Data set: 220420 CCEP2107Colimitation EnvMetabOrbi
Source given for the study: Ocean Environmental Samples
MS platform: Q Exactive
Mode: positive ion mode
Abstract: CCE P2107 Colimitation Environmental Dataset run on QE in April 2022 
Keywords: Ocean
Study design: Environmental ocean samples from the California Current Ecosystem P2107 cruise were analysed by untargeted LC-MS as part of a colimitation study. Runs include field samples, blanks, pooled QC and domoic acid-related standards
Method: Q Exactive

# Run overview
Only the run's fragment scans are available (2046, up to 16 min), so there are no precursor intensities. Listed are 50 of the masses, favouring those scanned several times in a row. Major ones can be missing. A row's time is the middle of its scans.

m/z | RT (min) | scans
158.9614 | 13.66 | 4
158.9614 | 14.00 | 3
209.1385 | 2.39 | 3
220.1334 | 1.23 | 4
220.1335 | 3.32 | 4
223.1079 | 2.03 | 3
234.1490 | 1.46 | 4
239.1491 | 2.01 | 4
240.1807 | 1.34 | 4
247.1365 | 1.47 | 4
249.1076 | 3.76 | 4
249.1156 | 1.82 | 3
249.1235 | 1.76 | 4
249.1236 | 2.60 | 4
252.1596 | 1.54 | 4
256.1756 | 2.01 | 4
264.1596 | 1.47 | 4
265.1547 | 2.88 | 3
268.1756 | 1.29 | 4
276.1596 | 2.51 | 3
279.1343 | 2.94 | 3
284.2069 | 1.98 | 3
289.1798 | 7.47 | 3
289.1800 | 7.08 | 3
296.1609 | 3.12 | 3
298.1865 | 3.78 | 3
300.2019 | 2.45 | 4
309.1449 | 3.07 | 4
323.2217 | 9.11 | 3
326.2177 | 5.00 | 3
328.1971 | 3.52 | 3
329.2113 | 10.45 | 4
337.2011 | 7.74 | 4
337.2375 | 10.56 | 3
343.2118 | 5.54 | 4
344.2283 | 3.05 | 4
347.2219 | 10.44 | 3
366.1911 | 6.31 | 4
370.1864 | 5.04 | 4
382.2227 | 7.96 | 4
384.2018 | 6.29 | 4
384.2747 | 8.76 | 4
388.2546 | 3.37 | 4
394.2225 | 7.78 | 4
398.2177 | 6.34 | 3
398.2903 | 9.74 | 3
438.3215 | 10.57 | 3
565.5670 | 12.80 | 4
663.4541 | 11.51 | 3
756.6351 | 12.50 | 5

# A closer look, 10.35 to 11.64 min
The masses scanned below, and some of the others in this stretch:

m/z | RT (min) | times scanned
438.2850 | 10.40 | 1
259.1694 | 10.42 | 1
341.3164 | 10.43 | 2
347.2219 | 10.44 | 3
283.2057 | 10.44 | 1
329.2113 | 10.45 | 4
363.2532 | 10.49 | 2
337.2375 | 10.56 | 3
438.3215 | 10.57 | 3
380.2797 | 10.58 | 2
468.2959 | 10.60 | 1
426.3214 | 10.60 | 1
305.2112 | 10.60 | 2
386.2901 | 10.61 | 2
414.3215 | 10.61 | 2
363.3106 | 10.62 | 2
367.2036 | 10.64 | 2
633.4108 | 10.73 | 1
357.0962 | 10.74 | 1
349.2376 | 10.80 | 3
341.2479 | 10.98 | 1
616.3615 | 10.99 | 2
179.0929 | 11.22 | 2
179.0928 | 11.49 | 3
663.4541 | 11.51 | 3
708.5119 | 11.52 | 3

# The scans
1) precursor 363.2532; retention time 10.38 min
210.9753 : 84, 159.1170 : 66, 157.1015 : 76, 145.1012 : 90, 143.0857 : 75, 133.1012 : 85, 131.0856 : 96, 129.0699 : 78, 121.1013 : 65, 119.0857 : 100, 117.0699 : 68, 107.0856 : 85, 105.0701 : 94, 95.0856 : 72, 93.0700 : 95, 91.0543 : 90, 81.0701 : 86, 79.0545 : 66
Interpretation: C22H35O4+; most likely C22H34O4 as [M+H]+. No structure assigned.
Peaks: 159.1170 = C12H15+ | 157.1015 = C12H13+ | 143.0857 = C11H11+ | 131.0856 = C10H11+ | 129.0699 = C10H9+ | 119.0857 = C9H11+ | 117.0699 = C9H9+ | 107.0856 = C8H11+ | 105.0701 = C8H9+ | 95.0856 = C7H11+ | 93.0700 = C7H9+ | 91.0543 = C7H7+ | 81.0701 = C6H9+ | 79.0545 = C6H7+
Ranked candidates for C22H34O4 [M+H]+: dimethyl (5Z,8Z,11Z,14Z)-icosa-5,8,11,14-tetraenedioate, COC(=O)CCCC=CCC=CCC=CCC=CCCCCC(=O)OC 0.19 | not listed 0.81

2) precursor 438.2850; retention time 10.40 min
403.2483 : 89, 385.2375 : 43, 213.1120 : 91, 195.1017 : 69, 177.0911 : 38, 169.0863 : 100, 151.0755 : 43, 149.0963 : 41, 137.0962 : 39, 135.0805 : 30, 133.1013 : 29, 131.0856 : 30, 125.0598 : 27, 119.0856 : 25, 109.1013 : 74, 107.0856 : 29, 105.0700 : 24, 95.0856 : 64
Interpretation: C24H40NO6+; most likely C24H36O6 as [M+NH4]+. No structure assigned.
Peaks: 403.2483 = C24H35O5+ (H2O + NH3 lost) | 385.2375 = C24H33O4+ (2 H2O + NH3 lost) | 213.1120 = C11H17O4+ | 195.1017 = C11H15O3+ | 177.0911 = C11H13O2+ | 169.0863 = C9H13O3+ | 151.0755 = C9H11O2+ | 149.0963 = C10H13O+ | 137.0962 = C9H13O+ | 135.0805 = C9H11O+ | 131.0856 = C10H11+ | 125.0598 = C7H9O2+ | 119.0856 = C9H11+ | 109.1013 = C8H13+ | 107.0856 = C8H11+ | 105.0700 = C8H9+ | 95.0856 = C7H11+

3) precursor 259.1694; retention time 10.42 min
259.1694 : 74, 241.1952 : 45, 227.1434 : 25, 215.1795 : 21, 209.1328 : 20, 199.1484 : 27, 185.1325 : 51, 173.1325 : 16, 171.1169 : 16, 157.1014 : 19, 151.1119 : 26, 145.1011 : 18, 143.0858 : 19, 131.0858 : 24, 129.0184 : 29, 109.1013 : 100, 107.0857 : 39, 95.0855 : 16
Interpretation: The ion is C17H23O2+.
Peaks: 259.1694 = precursor | 227.1434 = C16H19O+ (CH4O lost) | 215.1795 = C16H23+ (CO2 lost) | 209.1328 = C16H17+ | 199.1484 = C15H19+ (C2H4O2 lost) | 185.1325 = C14H17+ (C3H6O2 lost) | 173.1325 = C13H17+ (C4H6O2 lost) | 171.1169 = C13H15+ (C4H8O2 lost) | 157.1014 = C12H13+ (C5H10O2 lost) | 151.1119 = C10H15O+ (C7H8O lost) | 143.0858 = C11H11+ (C6H12O2 lost) | 131.0858 = C10H11+ (C7H12O2 lost) | 109.1013 = C8H13+ (C9H10O2 lost) | 107.0857 = C8H11+ (C9H12O2 lost) | 95.0855 = C7H11+ (C10H12O2 lost)

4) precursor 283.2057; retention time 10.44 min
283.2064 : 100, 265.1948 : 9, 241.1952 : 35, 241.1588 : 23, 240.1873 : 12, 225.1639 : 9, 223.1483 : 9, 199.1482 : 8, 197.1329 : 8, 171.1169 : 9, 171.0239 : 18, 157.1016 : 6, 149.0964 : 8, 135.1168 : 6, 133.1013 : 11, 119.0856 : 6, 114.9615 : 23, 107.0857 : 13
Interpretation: The ion is C20H27O+.
Peaks: 283.2064 = precursor | 265.1948 = C20H25+ (H2O lost) | 241.1952 = C18H25+ (C2H2O lost) | 241.1588 = C17H21O+ (C3H6 lost) | 240.1873 = C18H24+• | 225.1639 = C17H21+ (C3H6O lost) | 223.1483 = C17H19+ (C3H8O lost) | 199.1482 = C15H19+ (C5H8O lost) | 197.1329 = C15H17+ (C5H10O lost) | 171.1169 = C13H15+ (C7H12O lost) | 157.1016 = C12H13+ (C8H14O lost) | 149.0964 = C10H13O+ (C10H14 lost) | 135.1168 = C10H15+ (C10H12O lost) | 119.0856 = C9H11+ (C11H16O lost) | 107.0857 = C8H11+ (C12H16O lost)

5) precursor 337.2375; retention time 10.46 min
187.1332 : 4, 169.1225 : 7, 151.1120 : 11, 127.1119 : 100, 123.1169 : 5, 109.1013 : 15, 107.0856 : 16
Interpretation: The ion is C20H33O4+.
Peaks: 169.1225 = C10H17O2+ (C10H16O2 lost) | 151.1120 = C10H15O+ (C10H18O3 lost) | 127.1119 = C8H15O+ | 123.1169 = C9H15+ | 109.1013 = C8H13+ | 107.0856 = C8H11+

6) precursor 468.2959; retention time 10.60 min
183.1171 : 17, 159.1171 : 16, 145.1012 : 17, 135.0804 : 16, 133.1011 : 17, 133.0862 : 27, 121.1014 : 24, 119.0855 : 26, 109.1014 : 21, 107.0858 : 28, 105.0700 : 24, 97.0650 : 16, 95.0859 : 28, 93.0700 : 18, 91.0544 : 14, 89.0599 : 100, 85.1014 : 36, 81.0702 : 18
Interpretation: C25H42NO7+; most likely C25H38O7 as [M+NH4]+. No structure assigned.
Peaks: 183.1171 = C14H15+ | 159.1171 = C12H15+ | 135.0804 = C9H11O+ | 119.0855 = C9H11+ | 109.1014 = C8H13+ | 107.0858 = C8H11+ | 105.0700 = C8H9+ | 97.0650 = C6H9O+ | 95.0859 = C7H11+ | 93.0700 = C7H9+ | 91.0544 = C7H7+ | 85.1014 = C6H13+ | 81.0702 = C6H9+

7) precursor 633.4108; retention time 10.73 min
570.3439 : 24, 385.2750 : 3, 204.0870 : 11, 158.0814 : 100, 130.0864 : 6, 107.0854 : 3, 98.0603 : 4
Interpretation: Low-mass fragments fit 158.0814 C7H12NO3+, 130.0864 C6H12NO2+. Candidate ion formulas, none certain: C35H57N2O8+, score 0.49. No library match.

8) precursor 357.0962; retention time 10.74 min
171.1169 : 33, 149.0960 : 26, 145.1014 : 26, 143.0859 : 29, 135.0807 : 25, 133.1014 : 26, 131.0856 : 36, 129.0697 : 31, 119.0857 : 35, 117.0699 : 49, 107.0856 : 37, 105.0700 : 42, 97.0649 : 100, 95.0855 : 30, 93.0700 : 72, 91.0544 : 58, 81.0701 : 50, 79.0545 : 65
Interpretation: Low-mass fragments fit 171.1169 C13H15+, 149.0960 C10H13O+, 143.0859 C11H11+, 135.0807 C9H11O+, 131.0856 C10H11+, 129.0697 C10H9+, 119.0857 C9H11+, 117.0699 C9H9+, 107.0856 C8H11+, 105.0700 C8H9+, 97.0649 C6H9O+, 95.0855 C7H11+, 93.0700 C7H9+, 91.0544 C7H7+, 81.0701 C6H9+, 79.0545 C6H7+. Often a marker: 91.0544 (benzyl or tropylium); isomers are possible. Candidate ion formulas, none certain: C19H17O7+, score 0.38. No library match.

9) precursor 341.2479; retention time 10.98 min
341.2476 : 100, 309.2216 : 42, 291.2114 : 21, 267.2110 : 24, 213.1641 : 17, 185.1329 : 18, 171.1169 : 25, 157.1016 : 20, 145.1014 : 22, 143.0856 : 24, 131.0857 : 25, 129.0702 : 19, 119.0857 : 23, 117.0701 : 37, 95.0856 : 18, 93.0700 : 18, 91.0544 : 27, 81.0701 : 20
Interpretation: A weak lead: FA 22:6;O methyl ester, C23H34O3, [M+H-H2O]+.
Peaks: 341.2476 = precursor | 309.2216 = C22H29O+ (CH4O lost) | 291.2114 = C22H27+ | 267.2110 = C20H27+ (C3H6O2 lost) | 213.1641 = C16H21+ (C7H12O2 lost) | 185.1329 = C14H17+ (C9H16O2 lost) | 171.1169 = C13H15+ (C10H18O2 lost) | 157.1016 = C12H13+ (C11H20O2 lost) | 143.0856 = C11H11+ (C12H22O2 lost) | 131.0857 = C10H11+ | 129.0702 = C10H9+ | 119.0857 = C9H11+ | 117.0701 = C9H9+ | 95.0856 = C7H11+ | 93.0700 = C7H9+ | 91.0544 = C7H7+ | 81.0701 = C6H9+

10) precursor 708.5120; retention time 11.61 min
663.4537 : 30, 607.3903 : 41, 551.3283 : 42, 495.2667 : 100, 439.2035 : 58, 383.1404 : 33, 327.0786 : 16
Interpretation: Neutral losses: C2H7N to 663.4537. Candidate ion formulas, none certain: C44H71NO4P+, score 0.22. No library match.

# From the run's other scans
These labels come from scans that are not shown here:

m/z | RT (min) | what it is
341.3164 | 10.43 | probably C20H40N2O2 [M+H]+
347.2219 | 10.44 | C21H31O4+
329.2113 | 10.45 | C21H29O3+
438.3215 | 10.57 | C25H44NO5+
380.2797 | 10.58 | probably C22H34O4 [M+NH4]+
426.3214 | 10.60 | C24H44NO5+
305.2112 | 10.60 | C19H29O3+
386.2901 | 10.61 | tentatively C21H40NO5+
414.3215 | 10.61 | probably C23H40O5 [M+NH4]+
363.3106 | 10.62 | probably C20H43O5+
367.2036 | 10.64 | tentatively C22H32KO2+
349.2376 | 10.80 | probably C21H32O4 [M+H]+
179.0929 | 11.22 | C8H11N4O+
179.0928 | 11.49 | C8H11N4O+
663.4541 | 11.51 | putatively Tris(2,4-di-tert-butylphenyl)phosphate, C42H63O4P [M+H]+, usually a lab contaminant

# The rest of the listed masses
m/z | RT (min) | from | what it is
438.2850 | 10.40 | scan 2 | probably C24H36O6 [M+NH4]+
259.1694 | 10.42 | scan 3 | C17H23O2+
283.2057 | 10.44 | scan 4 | C20H27O+
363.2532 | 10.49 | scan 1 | probably C22H34O4 [M+H]+
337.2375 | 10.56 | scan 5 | C20H33O4+
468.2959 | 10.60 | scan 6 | probably C25H38O7 [M+NH4]+
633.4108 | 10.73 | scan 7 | not assigned
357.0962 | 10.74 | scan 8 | not assigned
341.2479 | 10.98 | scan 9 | tentatively FA 22:6;O methyl ester, C23H34O3 [M+H-H2O]+
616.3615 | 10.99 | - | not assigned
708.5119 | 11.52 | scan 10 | not assigned